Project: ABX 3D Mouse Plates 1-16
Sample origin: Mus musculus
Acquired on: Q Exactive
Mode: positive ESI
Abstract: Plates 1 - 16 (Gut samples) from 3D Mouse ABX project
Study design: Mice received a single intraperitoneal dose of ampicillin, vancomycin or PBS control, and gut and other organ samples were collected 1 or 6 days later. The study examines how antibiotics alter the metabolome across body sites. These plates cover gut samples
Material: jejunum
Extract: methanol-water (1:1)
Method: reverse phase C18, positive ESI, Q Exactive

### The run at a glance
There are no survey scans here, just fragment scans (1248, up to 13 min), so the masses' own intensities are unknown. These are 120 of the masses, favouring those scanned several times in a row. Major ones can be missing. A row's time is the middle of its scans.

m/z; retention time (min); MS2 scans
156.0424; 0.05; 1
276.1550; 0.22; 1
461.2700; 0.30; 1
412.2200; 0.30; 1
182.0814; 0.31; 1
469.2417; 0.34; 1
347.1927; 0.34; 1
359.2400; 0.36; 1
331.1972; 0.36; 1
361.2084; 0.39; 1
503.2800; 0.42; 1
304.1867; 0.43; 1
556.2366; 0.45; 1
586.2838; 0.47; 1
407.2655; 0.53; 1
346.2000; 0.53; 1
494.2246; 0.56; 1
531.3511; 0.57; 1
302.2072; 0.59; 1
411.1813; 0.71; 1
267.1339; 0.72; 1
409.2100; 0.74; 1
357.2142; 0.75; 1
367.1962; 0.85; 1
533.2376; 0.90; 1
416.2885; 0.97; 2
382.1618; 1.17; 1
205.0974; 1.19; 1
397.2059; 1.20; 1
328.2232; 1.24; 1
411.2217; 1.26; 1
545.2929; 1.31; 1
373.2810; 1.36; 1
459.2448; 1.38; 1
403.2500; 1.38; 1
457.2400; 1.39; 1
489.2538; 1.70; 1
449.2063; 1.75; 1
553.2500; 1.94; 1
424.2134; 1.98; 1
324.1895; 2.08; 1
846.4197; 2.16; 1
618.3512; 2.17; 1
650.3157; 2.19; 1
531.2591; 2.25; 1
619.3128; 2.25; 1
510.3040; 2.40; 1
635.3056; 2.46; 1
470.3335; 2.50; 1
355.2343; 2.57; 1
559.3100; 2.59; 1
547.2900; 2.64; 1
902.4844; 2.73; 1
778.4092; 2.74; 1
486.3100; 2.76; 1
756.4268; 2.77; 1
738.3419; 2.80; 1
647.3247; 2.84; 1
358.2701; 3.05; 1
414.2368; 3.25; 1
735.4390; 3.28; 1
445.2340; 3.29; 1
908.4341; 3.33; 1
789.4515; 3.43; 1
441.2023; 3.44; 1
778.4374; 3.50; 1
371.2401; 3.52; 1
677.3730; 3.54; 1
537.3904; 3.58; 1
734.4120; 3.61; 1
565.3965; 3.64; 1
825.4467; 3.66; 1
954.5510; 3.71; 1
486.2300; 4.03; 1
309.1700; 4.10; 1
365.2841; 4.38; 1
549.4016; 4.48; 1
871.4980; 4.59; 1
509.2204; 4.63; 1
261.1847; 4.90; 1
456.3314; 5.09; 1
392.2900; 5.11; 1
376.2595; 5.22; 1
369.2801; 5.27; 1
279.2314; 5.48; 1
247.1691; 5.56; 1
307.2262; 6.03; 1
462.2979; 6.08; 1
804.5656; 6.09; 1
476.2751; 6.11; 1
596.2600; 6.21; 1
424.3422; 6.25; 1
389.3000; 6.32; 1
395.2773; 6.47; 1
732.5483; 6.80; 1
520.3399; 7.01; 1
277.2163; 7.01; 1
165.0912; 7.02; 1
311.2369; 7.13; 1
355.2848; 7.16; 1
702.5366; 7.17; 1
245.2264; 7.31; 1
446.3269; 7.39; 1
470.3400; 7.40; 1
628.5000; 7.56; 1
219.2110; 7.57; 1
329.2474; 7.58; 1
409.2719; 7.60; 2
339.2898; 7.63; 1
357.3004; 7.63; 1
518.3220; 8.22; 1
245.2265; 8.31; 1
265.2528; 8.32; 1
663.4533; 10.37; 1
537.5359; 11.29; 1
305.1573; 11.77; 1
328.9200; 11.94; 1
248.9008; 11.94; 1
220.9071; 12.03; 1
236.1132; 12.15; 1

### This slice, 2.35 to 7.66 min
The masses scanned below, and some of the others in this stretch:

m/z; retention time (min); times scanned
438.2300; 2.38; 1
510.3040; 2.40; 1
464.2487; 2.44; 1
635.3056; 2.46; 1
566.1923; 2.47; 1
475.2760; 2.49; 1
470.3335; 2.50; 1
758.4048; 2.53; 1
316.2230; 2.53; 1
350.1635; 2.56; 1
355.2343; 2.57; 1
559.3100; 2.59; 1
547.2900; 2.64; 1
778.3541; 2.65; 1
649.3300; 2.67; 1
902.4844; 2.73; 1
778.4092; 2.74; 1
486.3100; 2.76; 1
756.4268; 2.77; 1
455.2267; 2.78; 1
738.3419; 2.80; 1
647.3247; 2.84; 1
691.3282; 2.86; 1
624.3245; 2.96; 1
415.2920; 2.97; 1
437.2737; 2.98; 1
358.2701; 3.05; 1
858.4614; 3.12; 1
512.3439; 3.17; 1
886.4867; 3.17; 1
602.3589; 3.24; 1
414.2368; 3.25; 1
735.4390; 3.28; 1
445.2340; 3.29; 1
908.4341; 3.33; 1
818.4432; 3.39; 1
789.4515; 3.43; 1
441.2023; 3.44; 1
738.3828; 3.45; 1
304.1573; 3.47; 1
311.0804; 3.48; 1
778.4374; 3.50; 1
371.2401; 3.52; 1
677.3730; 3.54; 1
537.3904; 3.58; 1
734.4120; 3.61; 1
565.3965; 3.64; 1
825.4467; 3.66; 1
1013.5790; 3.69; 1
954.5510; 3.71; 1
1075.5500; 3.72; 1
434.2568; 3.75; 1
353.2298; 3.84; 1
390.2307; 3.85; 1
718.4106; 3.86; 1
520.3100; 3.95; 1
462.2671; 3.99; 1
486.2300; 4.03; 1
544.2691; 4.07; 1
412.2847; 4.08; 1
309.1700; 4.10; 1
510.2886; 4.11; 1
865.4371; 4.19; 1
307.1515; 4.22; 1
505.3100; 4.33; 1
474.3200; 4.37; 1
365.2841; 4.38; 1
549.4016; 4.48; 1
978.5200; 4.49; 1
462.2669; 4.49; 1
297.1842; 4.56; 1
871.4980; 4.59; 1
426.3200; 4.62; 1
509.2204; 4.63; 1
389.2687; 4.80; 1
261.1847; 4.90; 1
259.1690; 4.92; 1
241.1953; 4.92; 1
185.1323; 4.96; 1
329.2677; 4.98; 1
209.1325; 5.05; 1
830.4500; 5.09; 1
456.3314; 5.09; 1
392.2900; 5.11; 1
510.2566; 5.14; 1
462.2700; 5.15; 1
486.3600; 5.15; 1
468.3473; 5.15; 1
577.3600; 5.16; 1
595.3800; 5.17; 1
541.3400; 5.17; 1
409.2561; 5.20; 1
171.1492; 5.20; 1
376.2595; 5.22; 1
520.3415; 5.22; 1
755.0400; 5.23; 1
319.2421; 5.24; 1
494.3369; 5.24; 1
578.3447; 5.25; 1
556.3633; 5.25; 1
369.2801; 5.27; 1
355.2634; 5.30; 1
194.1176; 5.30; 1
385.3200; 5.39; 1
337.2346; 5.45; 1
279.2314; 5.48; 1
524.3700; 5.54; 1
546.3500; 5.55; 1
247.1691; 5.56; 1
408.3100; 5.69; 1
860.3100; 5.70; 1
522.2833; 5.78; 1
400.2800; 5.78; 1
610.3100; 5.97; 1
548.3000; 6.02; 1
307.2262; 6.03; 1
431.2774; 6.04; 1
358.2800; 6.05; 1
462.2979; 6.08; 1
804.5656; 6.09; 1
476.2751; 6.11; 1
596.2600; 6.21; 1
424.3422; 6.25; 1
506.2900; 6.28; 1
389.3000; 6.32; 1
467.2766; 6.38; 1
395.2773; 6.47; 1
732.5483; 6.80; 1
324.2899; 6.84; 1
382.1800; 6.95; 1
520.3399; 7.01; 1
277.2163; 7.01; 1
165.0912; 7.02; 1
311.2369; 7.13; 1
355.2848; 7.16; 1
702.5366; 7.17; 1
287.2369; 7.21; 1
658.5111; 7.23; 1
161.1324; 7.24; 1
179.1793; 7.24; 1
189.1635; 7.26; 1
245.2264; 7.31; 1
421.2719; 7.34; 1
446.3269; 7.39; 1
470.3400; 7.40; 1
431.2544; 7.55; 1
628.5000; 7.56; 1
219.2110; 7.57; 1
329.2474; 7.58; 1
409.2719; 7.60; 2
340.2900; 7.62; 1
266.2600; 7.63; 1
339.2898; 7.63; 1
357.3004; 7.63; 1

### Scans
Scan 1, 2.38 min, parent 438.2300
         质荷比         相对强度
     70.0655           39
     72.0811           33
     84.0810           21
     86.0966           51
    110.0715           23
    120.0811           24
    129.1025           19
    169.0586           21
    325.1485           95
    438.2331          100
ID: Small ions: 120.0811 C8H10N+, 110.0715 C5H8N3+, 86.0966 C5H12N+, 84.0810 C5H10N+, 72.0811 C4H10N+, 70.0655 C4H8N+. Often a marker: 120.0811 (phenylalanine immonium), 110.0715 (histidine immonium), 86.0966 (leucine or isoleucine immonium); isomers are possible. No confident formula. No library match.

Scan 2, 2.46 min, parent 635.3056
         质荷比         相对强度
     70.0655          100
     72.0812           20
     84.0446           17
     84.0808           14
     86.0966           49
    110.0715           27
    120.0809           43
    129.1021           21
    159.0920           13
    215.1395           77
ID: Composition C29H43N6O10+; not identified further.
Peak formulas, by exact mass: 70.0655 = C4H8N+ | 72.0812 = C4H10N+ | 84.0446 = C4H6NO+ | 84.0808 = C5H10N+ | 86.0966 = C5H12N+ | 110.0715 = C5H8N3+ | 120.0809 = C8H10N+ | 159.0920 = C10H11N2+ | 215.1395 = C10H19N2O3+

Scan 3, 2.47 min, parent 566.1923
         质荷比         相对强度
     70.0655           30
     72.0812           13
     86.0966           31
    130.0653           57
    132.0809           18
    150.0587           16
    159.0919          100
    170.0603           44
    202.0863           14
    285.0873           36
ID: C24H32N5O9S+; most likely C24H31N5O9S as [M+H]+. No structure assigned. Likely class: Polypeptides.
Peak formulas, by exact mass: 70.0655 = C4H8N+ | 72.0812 = C4H10N+ | 86.0966 = C5H12N+ | 130.0653 = C9H8N+ | 132.0809 = C9H10N+ | 150.0587 = C5H12NO2S+ | 159.0919 = C10H11N2+ | 202.0863 = C12H12NO2+
Candidates for C24H31N5O9S [M+H]+, with the chance of each: CSCCC(NC(=O)C(CC(=O)O)NC(=O)C(CC(=O)O)NC(=O)C(N)Cc1c[nH]c2ccccc12)C(=O)O (in silico) (22%) | not listed (78%)

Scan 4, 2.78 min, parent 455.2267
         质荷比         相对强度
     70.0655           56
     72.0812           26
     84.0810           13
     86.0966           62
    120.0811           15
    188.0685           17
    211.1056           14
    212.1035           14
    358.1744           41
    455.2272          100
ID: C22H32N4NaO5+; most likely C22H32N4O5 as [M+Na]+. No structure assigned. Another ion of the same compound would help confirm this.
Peak formulas, by exact mass: 70.0655 = C4H8N+ | 72.0812 = C4H10N+ | 84.0810 = C5H10N+ | 86.0966 = C5H12N+ | 120.0811 = C8H10N+ | 188.0685 = C9H11NNaO2+ | 211.1056 = C8H16N2NaO3+ | 212.1035 = C9H14N3O3+ | 358.1744 = C17H25N3NaO4+ (loss of C5H7NO) | 455.2272 = precursor

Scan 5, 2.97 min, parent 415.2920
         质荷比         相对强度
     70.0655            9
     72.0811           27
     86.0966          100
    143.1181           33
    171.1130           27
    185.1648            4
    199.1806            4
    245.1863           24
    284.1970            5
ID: Tentatively CC(C)CC(NC(=O)C(CC(C)C)NC(=O)C(NC(=O)C(C)N)C(C)C)C(=O)O or a related isomer (C20H38N4O5, [M+H]+). Likely class: Polypeptides.
Peak formulas, by exact mass: 70.0655 = C4H8N+ | 72.0811 = C4H10N+ | 86.0966 = C5H12N+ | 143.1181 = C7H15N2O+ | 171.1130 = C8H15N2O2+ | 185.1648 = C10H21N2O+ | 199.1806 = C11H23N2O+ | 245.1863 = C12H25N2O3+ | 284.1970 = C14H26N3O3+

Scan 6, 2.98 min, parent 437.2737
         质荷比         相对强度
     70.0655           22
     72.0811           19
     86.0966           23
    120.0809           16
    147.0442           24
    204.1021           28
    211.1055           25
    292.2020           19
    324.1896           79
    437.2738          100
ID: Appears at about the same time as scan 5, and the two masses fit one molecule, C20H38N4O5, as [M+H]+ there and [M+Na]+ here. That would make the ion C20H38N4NaO5+.
Peak formulas, by exact mass: 70.0655 = C4H8N+ | 72.0811 = C4H10N+ | 86.0966 = C5H12N+ | 120.0809 = C8H10N+ | 147.0442 = C9H7O2+ | 204.1021 = C12H14NO2+ | 211.1055 = C8H16N2NaO3+ | 292.2020 = C16H26N3O2+ | 324.1896 = C14H27N3NaO4+ | 437.2738 = precursor

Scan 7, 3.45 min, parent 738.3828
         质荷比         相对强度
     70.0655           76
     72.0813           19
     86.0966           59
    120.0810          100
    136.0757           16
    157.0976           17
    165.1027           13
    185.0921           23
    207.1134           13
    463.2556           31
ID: C37H52N7O9+; most likely C37H51N7O9 as [M+H]+. No structure assigned.
Peak formulas, by exact mass: 70.0655 = C4H8N+ | 72.0813 = C4H10N+ | 86.0966 = C5H12N+ | 120.0810 = C8H10N+ | 136.0757 = C8H10NO+ | 157.0976 = C7H13N2O2+ | 165.1027 = C9H13N2O+ | 185.0921 = C8H13N2O3+ | 207.1134 = C11H15N2O2+ | 463.2556 = C23H35N4O6+

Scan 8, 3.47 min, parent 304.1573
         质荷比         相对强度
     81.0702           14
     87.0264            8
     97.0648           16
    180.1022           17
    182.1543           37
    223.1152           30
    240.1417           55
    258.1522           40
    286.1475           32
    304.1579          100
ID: C14H26NO4S+; most likely C14H25NO4S as [M+H]+. No structure assigned. Likely class: Carboxylic acids and derivatives.
Peak formulas, by exact mass: 81.0702 = C6H9+ | 87.0264 = C4H7S+ | 97.0648 = C6H9O+ | 180.1022 = C10H14NO2+ | 182.1543 = C11H20NO+ | 223.1152 = C13H19OS+ | 240.1417 = C13H22NOS+ (loss of CH2O2 + H2O) | 258.1522 = C13H24NO2S+ (loss of CH2O2) | 286.1475 = C14H24NO3S+ (loss of H2O) | 304.1579 = precursor
Candidates for C14H25NO4S [M+H]+, with the chance of each: O=C(O)CCCCCCCCCC1NC(C(=O)O)CS1 (in silico) (15%) | not listed (85%)

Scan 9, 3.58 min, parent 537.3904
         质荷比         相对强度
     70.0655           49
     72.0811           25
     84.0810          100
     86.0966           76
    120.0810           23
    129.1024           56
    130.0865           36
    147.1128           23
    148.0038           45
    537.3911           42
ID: C30H53N2O6+; most likely C30H52N2O6 as [M+H]+. No structure assigned.
Peak formulas, by exact mass: 70.0655 = C4H8N+ | 72.0811 = C4H10N+ | 84.0810 = C5H10N+ | 86.0966 = C5H12N+ | 120.0810 = C8H10N+ | 130.0865 = C6H12NO2+ | 147.1128 = C6H15N2O2+ | 537.3911 = precursor

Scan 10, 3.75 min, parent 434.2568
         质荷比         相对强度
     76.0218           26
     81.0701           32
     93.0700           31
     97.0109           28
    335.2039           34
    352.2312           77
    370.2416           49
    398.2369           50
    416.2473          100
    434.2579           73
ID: C21H40NO6S+; most likely C21H39NO6S as [M+H]+. No structure assigned.
Peak formulas, by exact mass: 76.0218 = C2H6NS+ | 81.0701 = C6H9+ | 93.0700 = C7H9+ | 97.0109 = C5H5S+ | 335.2039 = C20H31O2S+ | 352.2312 = C20H34NO2S+ | 370.2416 = C20H36NO3S+ (loss of CH2O2 + H2O) | 398.2369 = C21H36NO4S+ (loss of 2 H2O) | 416.2473 = C21H38NO5S+ (loss of H2O) | 434.2579 = precursor

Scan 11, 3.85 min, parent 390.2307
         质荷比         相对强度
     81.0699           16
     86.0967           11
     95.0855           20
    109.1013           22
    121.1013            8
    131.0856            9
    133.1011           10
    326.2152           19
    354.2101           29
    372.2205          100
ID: Ion C19H36NO5S+; neutral C19H35NO5S, RDBE 3; structure open.
Peak formulas, by exact mass: 81.0699 = C6H9+ | 86.0967 = C5H12N+ | 95.0855 = C7H11+ | 109.1013 = C8H13+ | 121.1013 = C9H13+ | 131.0856 = C10H11+ | 133.1011 = C10H13+ | 326.2152 = C18H32NO2S+ (loss of CH2O2 + H2O) | 354.2101 = C19H32NO3S+ (loss of 2 H2O) | 372.2205 = C19H34NO4S+ (loss of H2O)

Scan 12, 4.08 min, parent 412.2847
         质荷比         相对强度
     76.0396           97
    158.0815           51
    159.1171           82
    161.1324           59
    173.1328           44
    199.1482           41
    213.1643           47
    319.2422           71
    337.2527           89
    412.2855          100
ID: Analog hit: Glycoursodeoxycholic acid | CC(CCC(=O)NCC(=O)O)C1CCC2C3C(O)CC4CC(O)CCC4(C)C3CCC12C | [M+H-2H2O]+ | delta -2.0157 | -H2. Ion formula C26H38NO3+. Treat the relationship as a lead only.
Peak formulas, by exact mass: 76.0396 = C2H6NO2+ | 158.0815 = C7H12NO3+ | 159.1171 = C12H15+ | 161.1324 = C12H17+ | 173.1328 = C13H17+ | 199.1482 = C15H19+ | 213.1643 = C16H21+ | 319.2422 = C24H31+ (loss of C2H7NO3) | 337.2527 = C24H33O+ (loss of C2H5NO2) | 412.2855 = precursor

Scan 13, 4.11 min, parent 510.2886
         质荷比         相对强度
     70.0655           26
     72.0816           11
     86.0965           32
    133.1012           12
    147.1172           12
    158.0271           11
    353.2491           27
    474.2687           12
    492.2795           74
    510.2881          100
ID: Ion formula probably C27H44NO6S+.
Peak formulas, by exact mass: 70.0655 = C4H8N+ | 72.0816 = C4H10N+ | 86.0965 = C5H12N+ | 133.1012 = C10H13+ | 147.1172 = C11H15+ | 158.0271 = C6H8NO2S+ | 353.2491 = C24H33O2+ | 474.2687 = C27H40NO4S+ (loss of 2 H2O) | 492.2795 = C27H42NO5S+ (loss of H2O) | 510.2881 = precursor

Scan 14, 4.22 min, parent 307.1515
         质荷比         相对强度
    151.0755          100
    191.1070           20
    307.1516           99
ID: Ion formula probably C15H24NaO5+. Another ion of the same compound would help confirm this.
Peak formulas, by exact mass: 151.0755 = C9H11O2+ | 191.1070 = C12H15O2+ | 307.1516 = precursor

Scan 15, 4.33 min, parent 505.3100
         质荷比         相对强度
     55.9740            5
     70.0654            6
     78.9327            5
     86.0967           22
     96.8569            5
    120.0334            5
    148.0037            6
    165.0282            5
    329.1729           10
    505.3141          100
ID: Small ions: 86.0967 C5H12N+, 70.0654 C4H8N+. Often a marker: 86.0967 (leucine or isoleucine immonium), 70.0654 (proline immonium); isomers are possible. No confident formula. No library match.

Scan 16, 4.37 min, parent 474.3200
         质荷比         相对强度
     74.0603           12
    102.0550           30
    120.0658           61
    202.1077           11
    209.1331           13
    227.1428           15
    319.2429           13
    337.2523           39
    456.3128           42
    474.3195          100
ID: Composition C28H44NO5+; not identified further. Likely class: Steroids and steroid derivatives.
Peak formulas, by exact mass: 74.0603 = C3H8NO+ | 102.0550 = C4H8NO2+ | 120.0658 = C4H10NO3+ | 202.1077 = C9H16NO4+ | 209.1331 = C16H17+ | 227.1428 = C16H19O+ | 337.2523 = C24H33O+ | 456.3128 = C28H42NO4+ (loss of H2O) | 474.3195 = precursor

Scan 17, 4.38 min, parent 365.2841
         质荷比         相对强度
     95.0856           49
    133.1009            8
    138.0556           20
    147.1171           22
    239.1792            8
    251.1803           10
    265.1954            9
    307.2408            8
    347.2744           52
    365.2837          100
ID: Ion formula probably C26H37O+.
Peak formulas, by exact mass: 95.0856 = C7H11+ | 133.1009 = C10H13+ | 147.1171 = C11H15+ | 239.1792 = C18H23+ | 251.1803 = C19H23+ | 265.1954 = C20H25+ | 347.2744 = C26H35+ (loss of H2O) | 365.2837 = precursor

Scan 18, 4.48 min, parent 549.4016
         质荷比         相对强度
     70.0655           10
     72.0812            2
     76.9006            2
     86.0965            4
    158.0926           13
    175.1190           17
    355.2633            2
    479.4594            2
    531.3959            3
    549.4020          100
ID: C30H53N4O5+; most likely C30H52N4O5 as [M+H]+. No structure assigned. Likely class: Steroids and steroid derivatives.
Peak formulas, by exact mass: 70.0655 = C4H8N+ | 72.0812 = C4H10N+ | 86.0965 = C5H12N+ | 158.0926 = C6H12N3O2+ | 175.1190 = C6H15N4O2+ | 355.2633 = C24H35O2+ | 549.4020 = precursor

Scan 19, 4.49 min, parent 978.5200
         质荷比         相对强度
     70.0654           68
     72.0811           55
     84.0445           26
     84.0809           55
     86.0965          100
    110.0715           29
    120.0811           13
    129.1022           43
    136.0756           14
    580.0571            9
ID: Small ions: 136.0756 C8H10NO+, 120.0811 C8H10N+, 110.0715 C5H8N3+, 86.0965 C5H12N+, 84.0809 C5H10N+, 84.0445 C4H6NO+, 72.0811 C4H10N+, 70.0654 C4H8N+. Often a marker: 110.0715 (histidine immonium), 86.0965 (leucine or isoleucine immonium), 84.0809 (lysine or pipecolate immonium); isomers are possible. No confident formula. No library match.

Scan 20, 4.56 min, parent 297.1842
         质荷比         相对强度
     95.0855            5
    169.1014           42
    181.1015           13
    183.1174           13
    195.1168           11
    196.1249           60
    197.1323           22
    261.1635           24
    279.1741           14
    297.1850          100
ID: Composition C20H25O2+; not identified further.
Peak formulas, by exact mass: 95.0855 = C7H11+ | 169.1014 = C13H13+ | 181.1015 = C14H13+ | 183.1174 = C14H15+ | 195.1168 = C15H15+ | 196.1249 = C15H16+• | 197.1323 = C15H17+ | 261.1635 = C20H21+ (loss of 2 H2O) | 279.1741 = C20H23O+ (loss of H2O) | 297.1850 = precursor

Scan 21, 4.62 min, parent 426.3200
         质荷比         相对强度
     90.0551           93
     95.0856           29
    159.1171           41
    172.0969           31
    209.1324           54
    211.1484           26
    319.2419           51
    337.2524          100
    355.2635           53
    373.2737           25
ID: Composition C24H44NO5+; not identified further. Likely class: Steroids and steroid derivatives.
Peak formulas, by exact mass: 95.0856 = C7H11+ | 159.1171 = C12H15+ | 172.0969 = C8H14NO3+ | 209.1324 = C16H17+ | 211.1484 = C16H19+ | 337.2524 = C24H33O+ | 355.2635 = C24H35O2+ | 373.2737 = C24H37O3+ (loss of 2 H2O + NH3)

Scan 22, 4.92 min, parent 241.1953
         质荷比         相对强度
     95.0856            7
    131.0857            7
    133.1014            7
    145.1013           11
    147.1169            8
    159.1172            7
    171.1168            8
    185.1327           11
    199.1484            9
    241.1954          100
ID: C18H25+; most likely C18H28O2 as [M+H-2H2O]+. No structure assigned.
Peak formulas, by exact mass: 95.0856 = C7H11+ | 131.0857 = C10H11+ | 133.1014 = C10H13+ | 145.1013 = C11H13+ (loss of C7H12) | 147.1169 = C11H15+ (loss of C7H10) | 159.1172 = C12H15+ (loss of C6H10) | 171.1168 = C13H15+ (loss of C5H10) | 185.1327 = C14H17+ (loss of C4H8) | 199.1484 = C15H19+ (loss of C3H6) | 241.1954 = precursor
Candidates, with the chance of each: 19 norandrosterone, CC12CCC3C4CCC(O)CC4CCC3C1CCC2=O as [M+H-2H2O]+ (26%) | CC1=C2CCC3C4=C(CCC3C2CC1)CC(O)CC4 as [M+H-H2O]+ (8%) | CC12CCC3C4=C(CCCC4)CCC3C1CCC2=O as [M+H-H2O]+ (3%) | not listed (63%)

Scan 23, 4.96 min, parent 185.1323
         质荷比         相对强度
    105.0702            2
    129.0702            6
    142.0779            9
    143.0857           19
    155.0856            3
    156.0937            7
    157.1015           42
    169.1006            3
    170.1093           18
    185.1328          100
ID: Composition C14H17+; not identified further.
Peak formulas, by exact mass: 105.0702 = C8H9+ (loss of C6H8) | 129.0702 = C10H9+ (loss of C4H8) | 142.0779 = C11H10+• | 143.0857 = C11H11+ (loss of C3H6) | 155.0856 = C12H11+ (loss of C2H6) | 156.0937 = C12H12+• | 157.1015 = C12H13+ (loss of C2H4) | 169.1006 = C13H13+ (loss of CH4) | 170.1093 = C13H14+• | 185.1328 = precursor

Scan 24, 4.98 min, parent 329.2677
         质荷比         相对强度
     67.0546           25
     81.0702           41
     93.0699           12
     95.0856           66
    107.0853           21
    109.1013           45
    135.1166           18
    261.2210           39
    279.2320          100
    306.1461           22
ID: C19H37O4+; most likely C19H36O4 as [M+H]+. No structure assigned.
Peak formulas, by exact mass: 67.0546 = C5H7+ | 81.0702 = C6H9+ | 93.0699 = C7H9+ | 95.0856 = C7H11+ | 107.0853 = C8H11+ | 109.1013 = C8H13+ | 135.1166 = C10H15+ | 261.2210 = C18H29O+ | 279.2320 = C18H31O2+

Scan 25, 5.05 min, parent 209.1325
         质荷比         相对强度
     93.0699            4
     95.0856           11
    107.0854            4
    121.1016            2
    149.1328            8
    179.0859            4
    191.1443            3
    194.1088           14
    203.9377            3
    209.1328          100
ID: Ion formula probably C16H17+.
Peak formulas, by exact mass: 93.0699 = C7H9+ | 95.0856 = C7H11+ | 107.0854 = C8H11+ | 121.1016 = C9H13+ (loss of C7H4) | 179.0859 = C14H11+ (loss of C2H6) | 194.1088 = C15H14+• | 209.1328 = precursor

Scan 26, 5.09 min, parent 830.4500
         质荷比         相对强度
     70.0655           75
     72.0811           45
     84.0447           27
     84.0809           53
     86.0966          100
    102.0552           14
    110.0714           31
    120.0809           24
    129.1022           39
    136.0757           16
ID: Small ions: 136.0757 C8H10NO+, 120.0809 C8H10N+, 110.0714 C5H8N3+, 102.0552 C4H8NO2+, 86.0966 C5H12N+, 84.0809 C5H10N+, 84.0447 C4H6NO+, 72.0811 C4H10N+, 70.0655 C4H8N+. Often a marker: 136.0757 (tyrosine immonium), 120.0809 (phenylalanine immonium), 110.0714 (histidine immonium); isomers are possible. No confident formula. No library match.

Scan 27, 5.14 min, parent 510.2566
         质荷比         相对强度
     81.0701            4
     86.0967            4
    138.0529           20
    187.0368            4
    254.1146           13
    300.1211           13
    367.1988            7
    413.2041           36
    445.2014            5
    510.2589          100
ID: C26H37N3NaO6+; most likely C26H37N3O6 as [M+Na]+. No structure assigned.
Peak formulas, by exact mass: 81.0701 = C6H9+ | 86.0967 = C5H12N+ | 138.0529 = C5H9NNaO2+ | 187.0368 = C9H8NaO3+ | 300.1211 = C15H19NNaO4+ | 367.1988 = C20H28N2NaO3+ | 413.2041 = C21H30N2NaO5+ (loss of C5H7NO) | 510.2589 = precursor

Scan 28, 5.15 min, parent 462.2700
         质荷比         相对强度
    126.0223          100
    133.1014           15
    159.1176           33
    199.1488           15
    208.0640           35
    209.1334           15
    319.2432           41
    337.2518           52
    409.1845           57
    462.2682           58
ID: Small ions: 159.1176 C12H15+, 133.1014 C10H13+. No confident formula. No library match.

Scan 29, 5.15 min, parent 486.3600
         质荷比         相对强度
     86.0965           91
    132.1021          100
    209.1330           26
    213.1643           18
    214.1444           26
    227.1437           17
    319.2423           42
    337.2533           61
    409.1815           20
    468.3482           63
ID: [M+H-2H2O]+ of C30H51NO6; probably Leucocholic acid, CC(C)CC(NC(=O)CCC(C)C1CCC2C3C(O)CC4CC(O)CCC4(C)C3CC(O)C12C)C(=O)O or a near isomer. Likely class: Steroids and steroid derivatives.
Peak formulas, by exact mass: 86.0965 = C5H12N+ | 132.1021 = C6H14NO2+ | 209.1330 = C16H17+ | 213.1643 = C16H21+ | 214.1444 = C11H20NO3+ | 227.1437 = C16H19O+ | 337.2533 = C24H33O+ | 468.3482 = C30H46NO3+ (loss of H2O)
Candidates for C30H51NO6 [M+H-2H2O]+, with the chance of each: Leucocholic acid, CC(C)CC(NC(=O)CCC(C)C1CCC2C3C(O)CC4CC(O)CCC4(C)C3CC(O)C12C)C(=O)O (47%) | Ile-CA, CCC(C)C(NC(=O)CCC(C)C1CCC2C3C(O)CC4CC(O)CCC4(C)C3CC(O)C12C)C(=O)O (21%) | not listed (32%)

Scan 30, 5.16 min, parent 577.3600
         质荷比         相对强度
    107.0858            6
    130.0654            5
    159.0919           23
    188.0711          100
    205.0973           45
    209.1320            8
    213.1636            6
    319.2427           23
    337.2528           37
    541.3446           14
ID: Formula candidates: C30H49N4O7+ 0.61. Top candidate: [M+H]+ of C30H48N4O7. If C30H49N4O7+: peaks explained: 337.2528 C24H33O+, 319.2427 C24H31+, 213.1636 C16H21+, 209.1320 C16H17+, 205.0973 C11H13N2O2+, 188.0711 C11H10NO2+, 159.0919 C10H11N2+, 130.0654 C9H8N+, 107.0858 C8H11+. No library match.

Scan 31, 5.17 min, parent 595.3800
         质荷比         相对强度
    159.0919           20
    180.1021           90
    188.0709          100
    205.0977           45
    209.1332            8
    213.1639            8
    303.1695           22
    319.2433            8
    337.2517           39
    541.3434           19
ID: Small ions: 159.0919 C10H11N2+. Often a marker: 159.0919 (tryptophan immonium); isomers are possible. No confident formula. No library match.

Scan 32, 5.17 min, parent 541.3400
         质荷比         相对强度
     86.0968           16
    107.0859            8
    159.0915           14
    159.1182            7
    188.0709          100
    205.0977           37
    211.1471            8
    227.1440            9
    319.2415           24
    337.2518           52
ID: Small ions: 159.0915 C10H11N2+, 107.0859 C8H11+, 86.0968 C5H12N+. Often a marker: 86.0968 (leucine or isoleucine immonium); isomers are possible. No confident formula. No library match.

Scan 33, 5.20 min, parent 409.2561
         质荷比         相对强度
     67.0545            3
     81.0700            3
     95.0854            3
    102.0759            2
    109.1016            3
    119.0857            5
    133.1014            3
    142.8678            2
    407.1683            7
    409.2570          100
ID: Ion formula probably C21H38NaO6+. Another ion of the same compound would help confirm this.
Peak formulas, by exact mass: 67.0545 = C5H7+ | 81.0700 = C6H9+ | 95.0854 = C7H11+ | 109.1016 = C8H13+ | 119.0857 = C9H11+ | 133.1014 = C10H13+ | 409.2570 = precursor

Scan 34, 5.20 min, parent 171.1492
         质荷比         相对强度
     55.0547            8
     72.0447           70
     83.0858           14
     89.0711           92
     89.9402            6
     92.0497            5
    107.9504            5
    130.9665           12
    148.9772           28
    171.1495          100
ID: C9H19N2O+; most likely C9H18N2O as [M+H]+. No structure assigned.
Peak formulas, by exact mass: 55.0547 = C4H7+ | 72.0447 = C3H6NO+ (loss of C6H13N) | 83.0858 = C6H11+ (loss of C3H8N2O) | 89.0711 = C3H9N2O+ (loss of C6H10) | 92.0497 = C6H6N+ | 171.1495 = precursor
Candidates for C9H18N2O [M+H]+, with the chance of each: 3-Cyclohexyl-1,1-dimethylurea, CN(C)C(=O)NC1CCCCC1 (28%) | not listed (72%)

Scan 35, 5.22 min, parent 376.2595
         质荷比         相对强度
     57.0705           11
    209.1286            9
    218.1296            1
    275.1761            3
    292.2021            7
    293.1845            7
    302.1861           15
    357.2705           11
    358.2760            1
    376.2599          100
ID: Tentatively CC(C)(C)C(=O)Nc1cc(NC(=O)C(C)(C)C)cc(NC(=O)C(C)(C)C)c1 (C21H33N3O3, [M+H]+).
Peak formulas, by exact mass: 57.0705 = C4H9+ | 209.1286 = C11H17N2O2+ | 218.1296 = C12H16N3O+ | 275.1761 = C16H23N2O2+ | 292.2021 = C16H26N3O2+ (loss of C5H8O) | 302.1861 = C17H24N3O2+ (loss of C4H10O) | 376.2599 = precursor
Candidates for C21H33N3O3 [M+H]+, with the chance of each: CC(C)(C)C(=O)Nc1cc(NC(=O)C(C)(C)C)cc(NC(=O)C(C)(C)C)c1 (65%) | not listed (35%)

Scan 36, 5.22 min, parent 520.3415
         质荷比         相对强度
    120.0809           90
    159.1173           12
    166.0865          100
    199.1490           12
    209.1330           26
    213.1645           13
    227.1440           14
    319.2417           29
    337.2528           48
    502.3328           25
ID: Likely Phe-CA, CC(CCC(=O)NC(Cc1ccccc1)C(=O)O)C1CCC2C3C(O)CC4CC(O)CCC4(C)C3CC(O)C12C (C33H49NO6, [M+H-2H2O]+). Likely class: Steroids and steroid derivatives.
Peak formulas, by exact mass: 120.0809 = C8H10N+ phenylalanine immonium | 159.1173 = C12H15+ | 166.0865 = C9H12NO2+ (piece *NC(Cc1ccccc1)C(=O)O) | 199.1490 = C15H19+ | 209.1330 = C16H17+ | 213.1645 = C16H21+ | 227.1440 = C16H19O+ | 319.2417 = C24H31+ | 337.2528 = C24H33O+ | 502.3328 = C33H44NO3+ (loss of H2O)
Candidates for C33H49NO6 [M+H-2H2O]+, with the chance of each: Phe-CA, CC(CCC(=O)NC(Cc1ccccc1)C(=O)O)C1CCC2C3C(O)CC4CC(O)CCC4(C)C3CC(O)C12C (86%) | not listed (14%)

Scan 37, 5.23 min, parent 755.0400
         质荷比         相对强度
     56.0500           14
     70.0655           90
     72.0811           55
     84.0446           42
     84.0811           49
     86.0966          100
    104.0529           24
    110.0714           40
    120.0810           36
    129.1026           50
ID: Small ions: 120.0810 C8H10N+, 110.0714 C5H8N3+, 86.0966 C5H12N+, 84.0811 C5H10N+, 84.0446 C4H6NO+, 72.0811 C4H10N+, 70.0655 C4H8N+, 56.0500 C3H6N+. Often a marker: 120.0810 (phenylalanine immonium), 110.0714 (histidine immonium), 86.0966 (leucine or isoleucine immonium); isomers are possible. No confident formula. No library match.

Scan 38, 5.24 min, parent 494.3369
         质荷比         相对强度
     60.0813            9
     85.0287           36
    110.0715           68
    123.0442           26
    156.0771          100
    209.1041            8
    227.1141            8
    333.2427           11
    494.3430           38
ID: Small ions: 156.0771 C6H10N3O2+, 123.0442 C7H7O2+, 110.0715 C5H8N3+, 85.0287 C4H5O2+, 60.0813 C3H10N+. Often a marker: 110.0715 (histidine immonium), 85.0287 (the acylcarnitine marker); isomers are possible. No confident formula. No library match.

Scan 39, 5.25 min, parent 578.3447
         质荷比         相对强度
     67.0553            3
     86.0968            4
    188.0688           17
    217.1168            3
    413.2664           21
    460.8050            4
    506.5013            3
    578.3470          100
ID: [M+Na]+ of C33H49NO6: Phe-CA, CC(CCC(=O)NC(Cc1ccccc1)C(=O)O)C1CCC2C3C(O)CC4CC(O)CCC4(C)C3CC(O)C12C, or an isomer much like it. Likely class: Steroids and steroid derivatives.
Peak formulas, by exact mass: 67.0553 = C5H7+ | 86.0968 = C5H12N+ | 188.0688 = C9H11NNaO2+ | 413.2664 = C24H38NaO4+ | 578.3470 = precursor
Candidates for C33H49NO6 [M+Na]+, with the chance of each: Phe-CA, CC(CCC(=O)NC(Cc1ccccc1)C(=O)O)C1CCC2C3C(O)CC4CC(O)CCC4(C)C3CC(O)C12C (9%) | CC(CCC(=O)NCC(=O)OCc1ccccc1)C1CCC2C3C(O)CC4CC(O)CCC4(C)C3CC(O)C12C (5%) | not listed (86%)

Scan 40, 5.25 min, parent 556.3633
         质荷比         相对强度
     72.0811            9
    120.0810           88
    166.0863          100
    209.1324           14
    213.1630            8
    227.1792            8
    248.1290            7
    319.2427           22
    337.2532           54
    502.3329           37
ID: Appears at about the same time as scan 36, and together they fit one molecule, C33H49NO6, as [M+H-2H2O]+ there and [M+H]+ here. Tentatively Phe-CA, CC(CCC(=O)NC(Cc1ccccc1)C(=O)O)C1CCC2C3C(O)CC4CC(O)CCC4(C)C3CC(O)C12C (C33H49NO6, [M+H]+). Likely class: Steroids and steroid derivatives.
Peak formulas, by exact mass: 72.0811 = C4H10N+ | 120.0810 = C8H10N+ | 166.0863 = C9H12NO2+ | 209.1324 = C16H17+ | 227.1792 = C17H23+ | 248.1290 = C14H18NO3+ | 319.2427 = C24H31+ | 337.2532 = C24H33O+ | 502.3329 = C33H44NO3+ (loss of 3 H2O)
Candidates for C33H49NO6 [M+H]+, with the chance of each: Phe-CA, CC(CCC(=O)NC(Cc1ccccc1)C(=O)O)C1CCC2C3C(O)CC4CC(O)CCC4(C)C3CC(O)C12C (53%) | not listed (47%)

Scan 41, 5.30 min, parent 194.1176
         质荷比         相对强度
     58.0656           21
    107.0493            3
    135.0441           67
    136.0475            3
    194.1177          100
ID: Tentatively (4-carboxyphenyl)methyl-trimethylazanium, C[N+](C)(C)Cc1ccc(C(=O)O)cc1 (C11H16NO2, [M]+).
Peak formulas, by exact mass: 58.0656 = C3H8N+ | 107.0493 = C7H7O+ (loss of C4H9NO) | 135.0441 = C8H7O2+ (loss of C3H9N) | 194.1177 = precursor
Candidates for C11H16NO2 [M]+, with the chance of each: (4-carboxyphenyl)methyl-trimethylazanium, C[N+](C)(C)Cc1ccc(C(=O)O)cc1 (58%) | (3-carboxyphenyl)methyl-trimethylazanium, C[N+](C)(C)Cc1cccc(C(=O)O)c1 (6%) | not listed (36%)

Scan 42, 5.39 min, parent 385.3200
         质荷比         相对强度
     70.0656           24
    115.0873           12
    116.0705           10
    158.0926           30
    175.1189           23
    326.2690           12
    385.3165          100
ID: Tentatively C14:0 N-Acyl Arginine, CCCCCCCCCCCCCC(=O)NC(CCCN=C(N)N)C(=O)O or a related isomer (C20H40N4O3, [M+H]+).
Peak formulas, by exact mass: 70.0656 = C4H8N+ | 115.0873 = C5H11N2O+ | 116.0705 = C5H10NO2+ | 158.0926 = C6H12N3O2+ | 175.1189 = C6H15N4O2+ | 326.2690 = C19H36NO3+ (loss of CH5N3) | 385.3165 = precursor

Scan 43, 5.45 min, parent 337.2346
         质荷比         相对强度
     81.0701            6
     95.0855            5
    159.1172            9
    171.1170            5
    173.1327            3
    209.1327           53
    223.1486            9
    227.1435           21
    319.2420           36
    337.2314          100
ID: Small ions: 95.0855 C7H11+, 81.0701 C6H9+. No confident formula. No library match.

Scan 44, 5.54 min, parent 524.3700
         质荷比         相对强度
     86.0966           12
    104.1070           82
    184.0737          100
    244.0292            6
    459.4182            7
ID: LPC 18:0, C26H54NO7P, [M+H]+; lysophosphatidylcholine by its class-specific fragments.
Peak formulas, by exact mass: 86.0966 = C5H12N+ | 104.1070 = C5H14NO+ | 184.0737 = C5H15NO4P+

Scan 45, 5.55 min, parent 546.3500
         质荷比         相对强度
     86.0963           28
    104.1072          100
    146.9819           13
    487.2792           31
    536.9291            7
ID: Elutes with scan 44, and the two masses fit one molecule, C26H54NO7P, as [M+H]+ there and [M+Na]+ here. Tentatively the lipid LPC 18:0 (C26H54NO7P, [M+Na]+).
Peak formulas, by exact mass: 86.0963 = C5H12N+ | 104.1072 = C5H14NO+ | 146.9819 = C2H5NaO4P+ | 487.2792 = C23H45NaO7P+ (loss of C3H9N)

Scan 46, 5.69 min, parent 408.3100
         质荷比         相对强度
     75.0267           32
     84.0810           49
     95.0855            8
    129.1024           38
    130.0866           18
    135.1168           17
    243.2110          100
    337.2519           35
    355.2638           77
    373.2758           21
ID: Composition C24H42NO4+; not identified further. Likely class: Steroids and steroid derivatives.
Peak formulas, by exact mass: 95.0855 = C7H11+ | 135.1168 = C10H15+ | 243.2110 = C18H27+ | 337.2519 = C24H33O+ | 355.2638 = C24H35O2+ (loss of 2 H2O + NH3)

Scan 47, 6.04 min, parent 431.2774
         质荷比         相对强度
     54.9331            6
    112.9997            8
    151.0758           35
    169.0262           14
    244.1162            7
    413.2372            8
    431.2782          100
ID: Ion formula probably C24H40NaO5+. Another ion of the same compound would help confirm this.
Peak formulas, by exact mass: 151.0758 = C9H11O2+ | 431.2782 = precursor

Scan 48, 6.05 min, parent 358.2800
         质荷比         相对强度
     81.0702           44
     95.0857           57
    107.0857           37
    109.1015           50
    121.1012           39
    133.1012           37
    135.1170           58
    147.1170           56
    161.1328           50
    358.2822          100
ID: Small ions: 147.1170 C11H15+, 135.1170 C10H15+, 133.1012 C10H13+, 121.1012 C9H13+, 109.1015 C8H13+, 107.0857 C8H11+, 95.0857 C7H11+, 81.0702 C6H9+. No confident formula. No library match.

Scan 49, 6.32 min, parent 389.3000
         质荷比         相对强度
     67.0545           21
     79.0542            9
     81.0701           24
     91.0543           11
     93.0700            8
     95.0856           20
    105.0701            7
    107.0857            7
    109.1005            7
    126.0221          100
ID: Small ions: 107.0857 C8H11+, 105.0701 C8H9+, 95.0856 C7H11+, 93.0700 C7H9+, 91.0543 C7H7+, 81.0701 C6H9+, 79.0542 C6H7+, 67.0545 C5H7+. No confident formula. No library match.

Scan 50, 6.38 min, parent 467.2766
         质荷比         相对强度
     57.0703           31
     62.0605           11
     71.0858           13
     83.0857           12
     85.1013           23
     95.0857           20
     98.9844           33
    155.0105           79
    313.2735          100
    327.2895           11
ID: Ion formula probably C22H44O8P+.
Peak formulas, by exact mass: 57.0703 = C4H9+ | 71.0858 = C5H11+ | 83.0857 = C6H11+ | 85.1013 = C6H13+ | 95.0857 = C7H11+ | 98.9844 = H4O4P+ | 155.0105 = C3H8O5P+ | 313.2735 = C19H37O3+ | 327.2895 = C20H39O3+

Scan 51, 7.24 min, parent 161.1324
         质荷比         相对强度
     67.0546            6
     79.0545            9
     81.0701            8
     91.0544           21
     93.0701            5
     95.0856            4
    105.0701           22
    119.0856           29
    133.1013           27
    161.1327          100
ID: Composition C12H17+; not identified further.
Peak formulas, by exact mass: 67.0546 = C5H7+ (loss of C7H10) | 79.0545 = C6H7+ (loss of C6H10) | 81.0701 = C6H9+ (loss of C6H8) | 91.0544 = C7H7+ (loss of C5H10) | 93.0701 = C7H9+ (loss of C5H8) | 95.0856 = C7H11+ (loss of C5H6) | 105.0701 = C8H9+ (loss of C4H8) | 119.0856 = C9H11+ (loss of C3H6) | 133.1013 = C10H13+ (loss of C2H4) | 161.1327 = precursor

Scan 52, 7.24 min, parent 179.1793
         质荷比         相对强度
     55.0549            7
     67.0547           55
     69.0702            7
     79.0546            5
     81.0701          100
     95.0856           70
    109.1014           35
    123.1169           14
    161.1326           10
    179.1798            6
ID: Composition C13H23+; not identified further.
Peak formulas, by exact mass: 55.0549 = C4H7+ | 67.0547 = C5H7+ | 69.0702 = C5H9+ | 79.0546 = C6H7+ | 81.0701 = C6H9+ (loss of C7H14) | 95.0856 = C7H11+ (loss of C6H12) | 109.1014 = C8H13+ (loss of C5H10) | 123.1169 = C9H15+ (loss of C4H8) | 179.1798 = precursor

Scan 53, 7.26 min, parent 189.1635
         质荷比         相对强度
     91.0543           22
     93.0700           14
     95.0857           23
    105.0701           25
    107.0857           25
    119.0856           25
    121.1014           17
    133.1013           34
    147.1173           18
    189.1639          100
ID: Composition C14H21+; not identified further.
Peak formulas, by exact mass: 91.0543 = C7H7+ (loss of C7H14) | 93.0700 = C7H9+ (loss of C7H12) | 95.0857 = C7H11+ (loss of C7H10) | 105.0701 = C8H9+ (loss of C6H12) | 107.0857 = C8H11+ (loss of C6H10) | 119.0856 = C9H11+ (loss of C5H10) | 121.1014 = C9H13+ (loss of C5H8) | 133.1013 = C10H13+ (loss of C4H8) | 147.1173 = C11H15+ (loss of C3H6) | 189.1639 = precursor

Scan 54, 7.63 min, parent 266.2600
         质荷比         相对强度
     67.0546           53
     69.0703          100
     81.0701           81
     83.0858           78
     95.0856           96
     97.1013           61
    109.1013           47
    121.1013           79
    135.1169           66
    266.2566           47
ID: Small ions: 135.1169 C10H15+, 121.1013 C9H13+, 109.1013 C8H13+, 97.1013 C7H13+, 95.0856 C7H11+, 83.0858 C6H11+, 81.0701 C6H9+, 69.0703 C5H9+, 67.0546 C5H7+. Formula candidates: C16H32N3+ 0.47. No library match.

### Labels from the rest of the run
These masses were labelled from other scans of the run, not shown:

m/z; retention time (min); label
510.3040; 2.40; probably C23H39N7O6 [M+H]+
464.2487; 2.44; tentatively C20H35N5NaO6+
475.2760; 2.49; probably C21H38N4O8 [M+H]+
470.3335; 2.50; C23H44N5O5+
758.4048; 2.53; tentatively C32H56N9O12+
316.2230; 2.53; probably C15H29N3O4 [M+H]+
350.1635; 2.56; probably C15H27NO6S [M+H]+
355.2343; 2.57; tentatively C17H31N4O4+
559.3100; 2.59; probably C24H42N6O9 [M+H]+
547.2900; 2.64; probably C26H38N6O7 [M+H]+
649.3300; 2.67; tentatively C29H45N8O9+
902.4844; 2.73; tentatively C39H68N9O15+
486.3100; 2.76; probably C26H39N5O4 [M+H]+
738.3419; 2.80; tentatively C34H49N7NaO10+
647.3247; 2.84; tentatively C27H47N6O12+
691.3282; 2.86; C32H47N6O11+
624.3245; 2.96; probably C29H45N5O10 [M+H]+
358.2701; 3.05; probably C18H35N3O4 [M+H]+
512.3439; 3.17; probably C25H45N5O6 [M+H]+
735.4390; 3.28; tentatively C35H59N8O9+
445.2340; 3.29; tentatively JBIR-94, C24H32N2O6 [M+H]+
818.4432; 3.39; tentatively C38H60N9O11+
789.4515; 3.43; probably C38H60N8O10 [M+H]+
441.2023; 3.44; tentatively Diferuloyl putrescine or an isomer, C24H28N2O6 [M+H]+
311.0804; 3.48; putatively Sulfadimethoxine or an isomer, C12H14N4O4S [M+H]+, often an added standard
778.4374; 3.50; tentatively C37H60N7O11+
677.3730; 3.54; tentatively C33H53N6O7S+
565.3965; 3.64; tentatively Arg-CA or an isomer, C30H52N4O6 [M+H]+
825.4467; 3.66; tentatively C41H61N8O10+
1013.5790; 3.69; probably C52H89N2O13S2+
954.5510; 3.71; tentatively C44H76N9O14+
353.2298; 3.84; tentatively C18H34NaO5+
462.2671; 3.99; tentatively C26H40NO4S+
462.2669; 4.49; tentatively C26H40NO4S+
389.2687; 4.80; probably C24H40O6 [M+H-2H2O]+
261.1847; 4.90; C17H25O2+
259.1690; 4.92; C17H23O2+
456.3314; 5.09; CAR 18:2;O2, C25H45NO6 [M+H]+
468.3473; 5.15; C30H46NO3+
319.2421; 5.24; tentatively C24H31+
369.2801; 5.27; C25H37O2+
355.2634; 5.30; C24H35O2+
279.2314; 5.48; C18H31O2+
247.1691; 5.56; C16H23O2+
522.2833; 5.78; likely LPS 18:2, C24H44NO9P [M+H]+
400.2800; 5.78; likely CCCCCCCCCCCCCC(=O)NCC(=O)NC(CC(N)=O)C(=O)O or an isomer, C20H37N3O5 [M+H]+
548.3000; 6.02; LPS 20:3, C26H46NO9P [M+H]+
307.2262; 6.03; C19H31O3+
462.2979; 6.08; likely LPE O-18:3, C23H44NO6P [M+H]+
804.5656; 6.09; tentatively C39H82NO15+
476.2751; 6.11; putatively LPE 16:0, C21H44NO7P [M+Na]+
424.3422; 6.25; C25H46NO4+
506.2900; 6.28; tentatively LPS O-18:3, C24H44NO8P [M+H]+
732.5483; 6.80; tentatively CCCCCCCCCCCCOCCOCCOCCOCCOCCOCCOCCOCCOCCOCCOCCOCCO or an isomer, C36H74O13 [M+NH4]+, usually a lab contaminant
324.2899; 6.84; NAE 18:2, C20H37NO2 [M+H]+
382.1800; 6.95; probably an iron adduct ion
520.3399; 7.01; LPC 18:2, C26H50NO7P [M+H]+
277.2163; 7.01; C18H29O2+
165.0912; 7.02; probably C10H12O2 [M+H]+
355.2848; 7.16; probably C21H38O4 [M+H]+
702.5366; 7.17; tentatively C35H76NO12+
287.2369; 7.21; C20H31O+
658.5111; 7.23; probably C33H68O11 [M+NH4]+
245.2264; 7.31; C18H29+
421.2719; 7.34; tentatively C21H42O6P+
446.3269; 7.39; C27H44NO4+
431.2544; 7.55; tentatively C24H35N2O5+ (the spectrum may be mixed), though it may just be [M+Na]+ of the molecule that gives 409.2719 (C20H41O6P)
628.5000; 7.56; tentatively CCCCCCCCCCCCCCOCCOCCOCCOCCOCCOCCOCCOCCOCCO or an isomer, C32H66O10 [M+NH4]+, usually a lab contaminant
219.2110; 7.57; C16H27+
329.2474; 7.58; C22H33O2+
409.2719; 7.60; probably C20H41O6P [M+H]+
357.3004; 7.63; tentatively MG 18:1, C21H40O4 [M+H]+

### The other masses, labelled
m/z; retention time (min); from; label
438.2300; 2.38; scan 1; no label
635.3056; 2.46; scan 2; C29H43N6O10+
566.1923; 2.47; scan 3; probably C24H31N5O9S [M+H]+
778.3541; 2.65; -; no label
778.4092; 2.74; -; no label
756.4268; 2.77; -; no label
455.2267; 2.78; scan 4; probably C22H32N4O5 [M+Na]+
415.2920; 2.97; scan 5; tentatively CC(C)CC(NC(=O)C(CC(C)C)NC(=O)C(NC(=O)C(C)N)C(C)C)C(=O)O or an isomer, C20H38N4O5 [M+H]+
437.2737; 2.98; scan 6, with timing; probably [M+Na]+ of the molecule that gives 415.2920 (C20H38N4O5)
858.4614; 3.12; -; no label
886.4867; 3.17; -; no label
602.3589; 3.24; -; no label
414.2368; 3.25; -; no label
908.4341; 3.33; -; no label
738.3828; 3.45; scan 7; probably C37H51N7O9 [M+H]+
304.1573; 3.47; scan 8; probably C14H25NO4S [M+H]+
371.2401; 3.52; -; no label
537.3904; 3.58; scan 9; probably C30H52N2O6 [M+H]+
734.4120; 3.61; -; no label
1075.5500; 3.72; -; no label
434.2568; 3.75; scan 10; probably C21H39NO6S [M+H]+
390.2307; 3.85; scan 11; C19H36NO5S+
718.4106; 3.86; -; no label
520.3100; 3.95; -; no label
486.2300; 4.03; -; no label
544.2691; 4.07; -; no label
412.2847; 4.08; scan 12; C26H38NO3+
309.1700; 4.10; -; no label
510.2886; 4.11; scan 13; tentatively C27H44NO6S+
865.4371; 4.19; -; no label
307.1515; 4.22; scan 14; tentatively C15H24NaO5+
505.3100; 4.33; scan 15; no label
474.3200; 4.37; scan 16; C28H44NO5+
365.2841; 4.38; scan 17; tentatively C26H37O+
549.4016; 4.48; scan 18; probably C30H52N4O5 [M+H]+
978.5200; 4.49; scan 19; no label
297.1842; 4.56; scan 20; C20H25O2+
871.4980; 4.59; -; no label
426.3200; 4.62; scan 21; C24H44NO5+
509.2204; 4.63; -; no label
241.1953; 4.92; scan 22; probably C18H28O2 [M+H-2H2O]+
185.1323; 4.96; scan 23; C14H17+
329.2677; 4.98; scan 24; probably C19H36O4 [M+H]+
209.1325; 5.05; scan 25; tentatively C16H17+
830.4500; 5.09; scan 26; no label
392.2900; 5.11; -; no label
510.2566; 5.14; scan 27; probably C26H37N3O6 [M+Na]+
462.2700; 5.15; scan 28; no label
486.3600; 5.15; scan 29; likely Leucocholic acid or an isomer, C30H51NO6 [M+H-2H2O]+
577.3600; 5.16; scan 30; no label
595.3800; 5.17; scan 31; no label
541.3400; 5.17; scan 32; no label
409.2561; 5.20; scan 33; tentatively C21H38NaO6+
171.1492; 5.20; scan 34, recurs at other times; probably C9H18N2O [M+H]+ (perhaps background, or a peak's tail)
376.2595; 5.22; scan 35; tentatively CC(C)(C)C(=O)Nc1cc(NC(=O)C(C)(C)C)cc(NC(=O)C(C)(C)C)c1, C21H33N3O3 [M+H]+, usually a lab contaminant
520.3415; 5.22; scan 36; likely Phe-CA, C33H49NO6 [M+H-2H2O]+
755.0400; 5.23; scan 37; no label
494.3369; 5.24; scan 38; no label
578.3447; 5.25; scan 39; Phe-CA or an isomer, C33H49NO6 [M+Na]+
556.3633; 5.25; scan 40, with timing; probably [M+H]+ of the molecule that gives 578.3447 (Phe-CA or an isomer)
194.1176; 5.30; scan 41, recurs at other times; tentatively (4-carboxyphenyl)methyl-trimethylazanium, C11H16NO2 [M]+, usually a lab contaminant (perhaps background, or a peak's tail)
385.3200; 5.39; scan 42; tentatively C14:0 N-Acyl Arginine or an isomer, C20H40N4O3 [M+H]+
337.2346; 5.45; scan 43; no label
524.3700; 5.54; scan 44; LPC 18:0, C26H54NO7P [M+H]+
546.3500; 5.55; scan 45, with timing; probably [M+Na]+ of the molecule that gives 524.3700 (LPC 18:0)
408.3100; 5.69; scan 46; C24H42NO4+
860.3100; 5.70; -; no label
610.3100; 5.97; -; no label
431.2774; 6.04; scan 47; tentatively C24H40NaO5+
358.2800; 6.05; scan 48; no label
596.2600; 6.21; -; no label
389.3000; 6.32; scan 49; no label
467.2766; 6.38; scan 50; tentatively C22H44O8P+
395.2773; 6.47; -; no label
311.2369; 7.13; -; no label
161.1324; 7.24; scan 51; C12H17+
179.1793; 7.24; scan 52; C13H23+
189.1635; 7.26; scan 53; C14H21+
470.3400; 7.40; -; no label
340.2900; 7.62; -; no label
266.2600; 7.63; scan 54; no label
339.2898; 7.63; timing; probably [M+H-H2O]+ of the molecule that gives 357.3004 (tentatively MG 18:1)

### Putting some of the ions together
- At 2.97 min, 2 masses probably come from one molecule, tentatively CC(C)CC(NC(=O)C(CC(C)C)NC(=O)C(NC(=O)C(C)N)C(C)C)C(=O)O or an isomer (C20H38N4O5): 415.2920 [M+H]+ and 437.2737 [M+Na]+.
- At 5.25 min, 2 masses probably come from one molecule, Phe-CA or an isomer (C33H49NO6): 578.3447 [M+Na]+ and 556.3633 [M+H]+.
- At 5.54 min, 2 masses probably come from one molecule, LPC 18:0 (C26H54NO7P): 524.3700 [M+H]+ and 546.3500 [M+Na]+.
- At 7.63 min, 2 masses probably come from one molecule, tentatively MG 18:1 (C21H40O4): 357.3004 [M+H]+ and 339.2898 [M+H-H2O]+.